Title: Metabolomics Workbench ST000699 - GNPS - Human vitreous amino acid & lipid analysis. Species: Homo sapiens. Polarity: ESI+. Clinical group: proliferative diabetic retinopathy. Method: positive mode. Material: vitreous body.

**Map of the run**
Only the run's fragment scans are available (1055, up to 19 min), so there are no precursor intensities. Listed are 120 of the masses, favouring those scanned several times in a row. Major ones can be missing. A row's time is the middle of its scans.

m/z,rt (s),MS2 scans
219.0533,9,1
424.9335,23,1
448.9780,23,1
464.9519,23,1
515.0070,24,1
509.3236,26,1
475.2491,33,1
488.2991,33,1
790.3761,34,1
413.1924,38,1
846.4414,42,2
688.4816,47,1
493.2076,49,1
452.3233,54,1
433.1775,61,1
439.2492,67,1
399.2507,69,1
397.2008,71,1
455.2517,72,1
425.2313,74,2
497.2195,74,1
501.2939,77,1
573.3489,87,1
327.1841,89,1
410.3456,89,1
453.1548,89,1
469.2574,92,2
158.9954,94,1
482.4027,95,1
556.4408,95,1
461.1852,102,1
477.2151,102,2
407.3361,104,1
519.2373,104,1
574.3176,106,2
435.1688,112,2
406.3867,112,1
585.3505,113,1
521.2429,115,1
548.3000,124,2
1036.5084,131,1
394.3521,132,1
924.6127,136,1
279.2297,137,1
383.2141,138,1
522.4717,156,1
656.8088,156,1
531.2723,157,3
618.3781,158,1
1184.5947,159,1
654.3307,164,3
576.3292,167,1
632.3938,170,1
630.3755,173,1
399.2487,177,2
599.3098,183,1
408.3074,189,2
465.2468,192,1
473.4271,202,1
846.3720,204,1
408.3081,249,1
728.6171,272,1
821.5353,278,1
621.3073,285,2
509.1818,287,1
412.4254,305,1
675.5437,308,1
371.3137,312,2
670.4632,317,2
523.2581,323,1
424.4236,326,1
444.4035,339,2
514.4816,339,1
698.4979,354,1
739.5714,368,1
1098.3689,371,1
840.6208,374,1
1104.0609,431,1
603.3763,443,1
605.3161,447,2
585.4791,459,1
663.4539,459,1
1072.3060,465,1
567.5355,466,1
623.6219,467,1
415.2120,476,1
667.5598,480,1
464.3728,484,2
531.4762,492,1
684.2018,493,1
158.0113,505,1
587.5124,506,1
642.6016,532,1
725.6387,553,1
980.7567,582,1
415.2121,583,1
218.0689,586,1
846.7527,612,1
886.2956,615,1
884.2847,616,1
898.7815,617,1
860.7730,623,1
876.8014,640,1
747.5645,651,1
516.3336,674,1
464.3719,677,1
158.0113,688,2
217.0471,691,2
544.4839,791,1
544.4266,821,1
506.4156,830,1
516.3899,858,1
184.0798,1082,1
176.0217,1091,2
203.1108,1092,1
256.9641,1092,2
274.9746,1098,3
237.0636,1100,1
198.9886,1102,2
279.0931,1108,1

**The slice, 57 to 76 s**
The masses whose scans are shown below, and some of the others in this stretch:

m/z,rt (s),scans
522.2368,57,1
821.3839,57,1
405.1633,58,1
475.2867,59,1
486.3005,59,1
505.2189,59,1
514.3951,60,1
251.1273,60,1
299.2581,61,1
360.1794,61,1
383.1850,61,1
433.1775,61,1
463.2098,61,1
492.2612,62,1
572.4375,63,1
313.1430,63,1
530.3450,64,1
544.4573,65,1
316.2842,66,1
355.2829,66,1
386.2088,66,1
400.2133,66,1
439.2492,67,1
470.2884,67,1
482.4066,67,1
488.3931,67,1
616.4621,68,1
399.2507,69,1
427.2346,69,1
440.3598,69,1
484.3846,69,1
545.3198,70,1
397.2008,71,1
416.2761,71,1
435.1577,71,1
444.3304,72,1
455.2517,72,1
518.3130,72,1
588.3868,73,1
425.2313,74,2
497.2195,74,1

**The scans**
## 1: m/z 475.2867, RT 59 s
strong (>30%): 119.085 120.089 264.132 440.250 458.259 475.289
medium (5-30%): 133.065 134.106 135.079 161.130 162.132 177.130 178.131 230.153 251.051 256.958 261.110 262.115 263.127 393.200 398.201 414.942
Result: Losses from the precursor: NH3 to 458.259, H2O + NH3 to 440.250.

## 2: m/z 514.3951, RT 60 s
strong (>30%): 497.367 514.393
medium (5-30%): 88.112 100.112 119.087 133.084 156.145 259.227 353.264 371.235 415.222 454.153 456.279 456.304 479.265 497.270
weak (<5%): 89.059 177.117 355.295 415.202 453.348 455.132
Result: Best ion formula, uncertain: C25H56NO9+. This scan alone may not settle the call.

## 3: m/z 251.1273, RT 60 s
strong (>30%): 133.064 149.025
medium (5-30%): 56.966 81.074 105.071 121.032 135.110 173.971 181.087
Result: C14H19O4+; most likely C14H18O4 as [M+H]+. No structure assigned. This scan alone may not settle the call. (p = 0.74).
Peak assignments:
- 105.071: C8H9+ (loss of C6H10O4)
- 133.064: C9H9O+ (loss of C5H10O3)

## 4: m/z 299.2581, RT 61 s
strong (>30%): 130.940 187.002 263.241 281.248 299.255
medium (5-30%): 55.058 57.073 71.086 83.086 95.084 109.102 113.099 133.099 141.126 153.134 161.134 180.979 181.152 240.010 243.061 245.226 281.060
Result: Losses from the precursor: H2O to 281.248, 3 H2O to 245.226. By mass alone: 109.102 C8H13+, 83.086 C6H11+, 71.086 C5H11+.

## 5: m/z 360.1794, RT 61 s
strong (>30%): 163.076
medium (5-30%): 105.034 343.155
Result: [M+NH4]+ of C20H22O5; a weak lead is Di(propylene glycol) dibenzoate, CC(COCC(C)OC(=O)c1ccccc1)OC(=O)c1ccccc1 or something close to it. (p = 0.58).
Peak assignments:
- 105.034: C7H5O+
- 163.076: C10H11O2+ (loss of C10H15NO3)
- 343.155: C20H23O5+ (loss of NH3)
Structure candidates for C20H22O5 [M+NH4]+, most likely first:
- 40% Di(propylene glycol) dibenzoate, CC(COCC(C)OC(=O)c1ccccc1)OC(=O)c1ccccc1
- 8% 3-(3-benzoyloxypropoxy)propyl benzoate, O=C(OCCCOCCCOC(=O)c1ccccc1)c1ccccc1
- 4% 2-(2-benzoyloxypropoxy)propyl benzoate, CC(COC(=O)c1ccccc1)OCC(C)OC(=O)c1ccccc1
- 3% 2-(1-benzoyloxypropan-2-yloxy)propyl benzoate, CC(COC(=O)c1ccccc1)OC(C)COC(=O)c1ccccc1
- 45% other

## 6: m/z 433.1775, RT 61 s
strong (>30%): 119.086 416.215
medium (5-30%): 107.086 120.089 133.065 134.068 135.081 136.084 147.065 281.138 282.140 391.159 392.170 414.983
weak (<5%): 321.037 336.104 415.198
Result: By mass alone: 119.086 C9H11+, 107.086 C8H11+.

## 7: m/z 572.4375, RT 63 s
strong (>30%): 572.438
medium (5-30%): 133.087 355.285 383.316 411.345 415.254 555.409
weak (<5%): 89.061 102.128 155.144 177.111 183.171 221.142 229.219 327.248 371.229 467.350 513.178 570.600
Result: C28H62NO10+; most likely C28H58O10 as [M+NH4]+. No structure assigned. (p = 0.90). Likely class: Organooxygen compounds.
Peak assignments:
- 133.087: C6H13O3+
- 177.111: C8H17O4+
- 371.229: C16H35O9+
- 411.345: C25H47O4+
- 415.254: C18H39O10+ (loss of C10H23N)
- 555.409: C28H59O10+ (loss of NH3)
- 572.438: precursor
Structure candidates for C28H58O10 [M+NH4]+, most likely first:
- 41% CCCCCCCCCCOCCOCCOCCOCCOCCOCCOCCOCCOCCO
- 5% CC(C)CCCCCCCOCCOCCOCCOCCOCCOCCOCCOCCOCCO
- 4% CCCCCCC(CCC)OCCOCCOCCOCCOCCOCCOCCOCCOCCO
- 3% CCCCCCCCC(C)OCCOCCOCCOCCOCCOCCOCCOCCOCCO (in silico)
- 47% other

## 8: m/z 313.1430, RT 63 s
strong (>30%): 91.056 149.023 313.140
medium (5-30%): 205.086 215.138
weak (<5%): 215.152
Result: [M+H]+ of C19H20O4; probably Benzyl butyl phthalate, CCCCOC(=O)c1ccccc1C(=O)OCc1ccccc1 or a near isomer. (p = 0.80). Likely class: Benzene and substituted derivatives. This scan alone may not settle the call.
Peak assignments:
- 149.023: C8H5O3+ (loss of C11H16O)
- 205.086: C12H13O3+ (loss of C7H8O)
- 313.140: precursor

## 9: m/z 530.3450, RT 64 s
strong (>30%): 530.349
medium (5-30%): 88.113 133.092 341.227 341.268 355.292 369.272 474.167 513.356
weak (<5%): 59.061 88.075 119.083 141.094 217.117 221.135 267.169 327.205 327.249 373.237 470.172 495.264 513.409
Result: Best ion formula, uncertain: C29H49NNaO6+.

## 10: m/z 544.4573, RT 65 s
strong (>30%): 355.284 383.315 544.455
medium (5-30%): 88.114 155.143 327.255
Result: The ion is C31H62NO6+. (p = 1.00). Likely class: Glycerolipids.
Peak assignments:
- 155.143: C10H19O+
- 327.255: C19H35O4+
- 355.284: C21H39O4+ (loss of C10H23NO2)
- 383.315: C23H43O4+ (loss of C8H19NO2)
- 544.455: precursor

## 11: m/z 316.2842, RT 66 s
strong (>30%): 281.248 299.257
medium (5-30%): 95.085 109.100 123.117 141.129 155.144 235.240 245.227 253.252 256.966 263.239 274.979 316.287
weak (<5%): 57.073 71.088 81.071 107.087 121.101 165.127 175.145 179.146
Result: C18H38NO3+; most likely C18H34O3 as [M+NH4]+. No structure assigned. (p = 0.97). Likely class: Fatty Acyls.
Peak assignments:
- 95.085: C7H11+
- 121.101: C9H13+
- 123.117: C9H15+
- 155.144: C10H19O+ (loss of C8H19NO2)
- 245.227: C18H29+
- 253.252: C17H33O+ (loss of CH5NO2)
- 263.239: C18H31O+ (loss of 2 H2O + NH3)
- 281.248: C18H33O2+ (loss of H2O + NH3)
- 299.257: C18H35O3+ (loss of NH3)
- 316.287: precursor
Structure candidates for C18H34O3 [M+NH4]+, most likely first:
- 19% 10-Oxooctadecanoic acid, CCCCCCCCC(=O)CCCCCCCCC(=O)O
- 13% FA 18:1+1O, CCCCCCCCC1OC1CCCCCCCC(=O)O
- 10% 9-Oxooctadecanoic acid, CCCCCCCCCC(=O)CCCCCCCC(=O)O
- 3% 8-oxo-octadecanoic acid, CCCCCCCCCCC(=O)CCCCCCC(=O)O
- 3% 12-Oxooctadecanoic acid, CCCCCCC(=O)CCCCCCCCCCC(=O)O
- 52% other

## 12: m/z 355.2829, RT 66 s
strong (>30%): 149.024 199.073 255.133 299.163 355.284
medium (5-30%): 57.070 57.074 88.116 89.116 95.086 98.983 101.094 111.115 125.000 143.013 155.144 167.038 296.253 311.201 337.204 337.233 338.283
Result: By mass alone: 155.144 C10H19O+, 95.086 C7H11+, 57.070 C4H9+.

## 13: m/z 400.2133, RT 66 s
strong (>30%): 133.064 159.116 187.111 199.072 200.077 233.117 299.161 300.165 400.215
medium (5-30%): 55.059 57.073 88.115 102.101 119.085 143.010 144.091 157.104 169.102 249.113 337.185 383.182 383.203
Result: Best ion formula, uncertain: C23H30NO5+. This scan alone may not settle the call. (p = 0.70).
Peak assignments:
- 119.085: C9H11+
- 133.064: C9H9O+
- 159.116: C12H15+
- 169.102: C13H13+
- 187.111: C13H15O+
- 233.117: C14H17O3+ (loss of C9H13NO2)
- 249.113: C14H17O4+ (loss of C9H13NO)
- 400.215: precursor

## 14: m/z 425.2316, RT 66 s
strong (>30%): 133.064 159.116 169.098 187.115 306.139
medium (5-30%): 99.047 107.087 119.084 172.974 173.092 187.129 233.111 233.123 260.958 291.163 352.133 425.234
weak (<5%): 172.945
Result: Best ion formula, uncertain: C26H33O5+. This scan alone may not settle the call.

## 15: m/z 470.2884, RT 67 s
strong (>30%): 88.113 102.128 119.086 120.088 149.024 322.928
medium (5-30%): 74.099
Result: By mass alone: 119.086 C9H11+, 102.128 C6H16N+, 88.113 C5H14N+.

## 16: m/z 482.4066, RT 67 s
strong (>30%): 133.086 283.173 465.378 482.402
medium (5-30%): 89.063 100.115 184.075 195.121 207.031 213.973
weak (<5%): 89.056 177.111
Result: The ion is C25H56NO7+. This scan alone may not settle the call.

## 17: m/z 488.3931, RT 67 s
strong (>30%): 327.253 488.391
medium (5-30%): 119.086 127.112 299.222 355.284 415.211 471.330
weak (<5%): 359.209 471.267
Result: Best ion formula, uncertain: C27H54NO6+.
Peak assignments:
- 119.086: C9H11+
- 127.112: C8H15O+
- 299.222: C17H31O4+ (loss of C10H23NO2)
- 327.253: C19H35O4+ (loss of C8H19NO2)
- 355.284: C21H39O4+ (loss of C6H15NO2)
- 488.391: precursor

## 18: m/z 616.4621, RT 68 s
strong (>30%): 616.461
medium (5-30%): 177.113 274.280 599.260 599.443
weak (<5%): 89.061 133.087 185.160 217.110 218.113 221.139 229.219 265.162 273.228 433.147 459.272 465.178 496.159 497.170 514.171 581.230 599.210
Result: The ion is C30H66NO11+. This scan alone may not settle the call.

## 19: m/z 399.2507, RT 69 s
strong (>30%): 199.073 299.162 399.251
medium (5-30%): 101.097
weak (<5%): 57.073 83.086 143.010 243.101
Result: [M+H]+, C18H39O7P, C(C)CCOCCOP(=O)(OCCOCCCC)OCCOCCCC, Tri(butoxyethyl)phosphate [level 2].
Peak assignments:
- 83.086: C6H11+
- 101.097: C6H13O+ from *CCOCCCC
- 143.010: C2H8O5P+
- 199.073: C6H16O5P+
- 243.101: C8H20O6P+ (loss of C10H20O)
- 299.162: C12H28O6P+ from *OP(=O)(OCCOCCCC)OCCOCCCC
- 399.251: precursor

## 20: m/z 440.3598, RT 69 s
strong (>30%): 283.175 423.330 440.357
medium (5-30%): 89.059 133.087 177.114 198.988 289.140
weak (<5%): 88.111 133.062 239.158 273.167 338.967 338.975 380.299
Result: [M+NH4]+ of C22H46O7; a weak lead is CCCCCCCCCCOCCOCCOCCOCCOCCOCCO or something close to it. (p = 0.58).
Peak assignments:
- 89.059: C4H9O2+
- 133.087: C6H13O3+
- 177.114: C11H15NO+•
- 283.175: C12H27O7+ (loss of C10H23N)
- 380.299: C19H42NO6+ (loss of C3H8O)
- 423.330: C22H47O7+ (loss of NH3)
- 440.357: precursor

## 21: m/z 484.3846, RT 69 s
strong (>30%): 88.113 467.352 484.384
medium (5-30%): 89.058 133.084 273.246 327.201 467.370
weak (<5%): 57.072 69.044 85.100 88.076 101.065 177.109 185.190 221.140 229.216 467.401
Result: The ion is C24H54NO8+. This scan alone may not settle the call.

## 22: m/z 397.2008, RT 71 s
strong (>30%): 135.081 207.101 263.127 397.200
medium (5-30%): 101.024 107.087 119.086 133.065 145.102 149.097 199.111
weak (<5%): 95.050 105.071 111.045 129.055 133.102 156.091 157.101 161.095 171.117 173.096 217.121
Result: Best ion formula, uncertain: C24H29O5+. (p = 0.58).
Peak assignments:
- 95.050: C6H7O+
- 101.024: C4H5O3+
- 105.071: C8H9+
- 107.087: C8H11+
- 111.045: C6H7O2+
- 119.086: C9H11+
- 129.055: C6H9O3+
- 133.065: C9H9O+
- 133.102: C10H13+
- 135.081: C9H11O+
- 145.102: C11H13+
- 149.097: C10H13O+
- 157.101: C12H13+
- 161.095: C11H13O+
- 171.117: C13H15+
- 173.096: C12H13O+
- 199.111: C14H15O+ (loss of C10H14O4)
- 207.101: C12H15O3+ (loss of C12H14O2)
- 263.127: C15H19O4+ (loss of C9H10O)
- 397.200: precursor
Structure candidates for C24H30O6 [M+H-H2O]+, most likely first:
- 10% Dimethyldibenzylidene sorbitol, Cc1ccc(C2OC3COC(c4ccc(C)c(C)c4)OC3C(C(O)CO)O2)cc1C
- 3% Cc1cc(C)cc(C2OC3COC(c4cc(C)cc(C)c4)OC3C(C(O)CO)O2)c1
- 87% other

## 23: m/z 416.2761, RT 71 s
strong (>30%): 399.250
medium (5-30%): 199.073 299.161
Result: Appears at about the same time as scan 19, and together they fit one molecule, C18H39O7P, as [M+H]+ there and [M+NH4]+ here. That would make the ion C18H43NO7P+.
Peak assignments:
- 199.073: C6H16O5P+
- 299.161: C12H28O6P+ (loss of C6H15NO)
- 399.250: C18H40O7P+ (loss of NH3)

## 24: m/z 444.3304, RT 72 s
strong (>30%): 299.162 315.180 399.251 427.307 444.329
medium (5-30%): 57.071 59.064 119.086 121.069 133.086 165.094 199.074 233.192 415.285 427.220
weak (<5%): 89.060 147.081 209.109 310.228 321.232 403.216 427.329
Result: The ion is C24H46NO6+. This scan alone may not settle the call.

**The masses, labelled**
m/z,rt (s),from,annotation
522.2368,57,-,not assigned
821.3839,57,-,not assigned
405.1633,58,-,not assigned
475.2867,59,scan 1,not assigned
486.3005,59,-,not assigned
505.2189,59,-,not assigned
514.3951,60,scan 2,tentatively C25H56NO9+
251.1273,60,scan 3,probably C14H18O4 [M+H]+
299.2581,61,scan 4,not assigned
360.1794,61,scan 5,"tentatively Di(propylene glycol) dibenzoate or an isomer, C20H22O5 [M+NH4]+, usually a lab contaminant"
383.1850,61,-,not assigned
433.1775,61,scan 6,not assigned
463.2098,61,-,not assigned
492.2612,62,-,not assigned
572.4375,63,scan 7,probably C28H58O10 [M+NH4]+
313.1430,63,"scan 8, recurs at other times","likely Benzyl butyl phthalate or an isomer, C19H20O4 [M+H]+, usually a lab contaminant (perhaps background, or a peak's tail)"
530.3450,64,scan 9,tentatively C29H49NNaO6+
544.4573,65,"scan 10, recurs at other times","C31H62NO6+ (perhaps background, or a peak's tail)"
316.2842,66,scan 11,probably C18H34O3 [M+NH4]+
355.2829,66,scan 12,not assigned
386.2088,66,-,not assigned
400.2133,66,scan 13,tentatively C23H30NO5+
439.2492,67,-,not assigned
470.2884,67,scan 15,not assigned
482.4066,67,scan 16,"probably C25H56NO7+, in a PEG-type series, so probably a contaminant"
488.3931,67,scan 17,tentatively C27H54NO6+
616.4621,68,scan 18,probably C30H66NO11+
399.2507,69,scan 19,"putatively Tri(butoxyethyl)phosphate, C18H39O7P [M+H]+, usually a lab contaminant"
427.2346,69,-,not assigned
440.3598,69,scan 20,"tentatively CCCCCCCCCCOCCOCCOCCOCCOCCOCCO or an isomer, C22H46O7 [M+NH4]+, usually a lab contaminant"
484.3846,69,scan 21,probably C24H54NO8+
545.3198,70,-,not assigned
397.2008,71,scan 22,tentatively C24H29O5+
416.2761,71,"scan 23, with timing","probably [M+NH4]+ of the molecule that gives 399.2507 (putatively Tri(butoxyethyl)phosphate), usually a lab contaminant"
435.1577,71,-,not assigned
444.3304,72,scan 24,probably C24H46NO6+
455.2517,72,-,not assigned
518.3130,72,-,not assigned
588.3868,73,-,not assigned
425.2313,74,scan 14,tentatively C26H33O5+
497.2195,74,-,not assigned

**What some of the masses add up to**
- At 69 s, 2 masses probably come from one molecule, putatively Tri(butoxyethyl)phosphate (C18H39O7P), usually a lab contaminant: 399.2507 [M+H]+ and 416.2761 [M+NH4]+.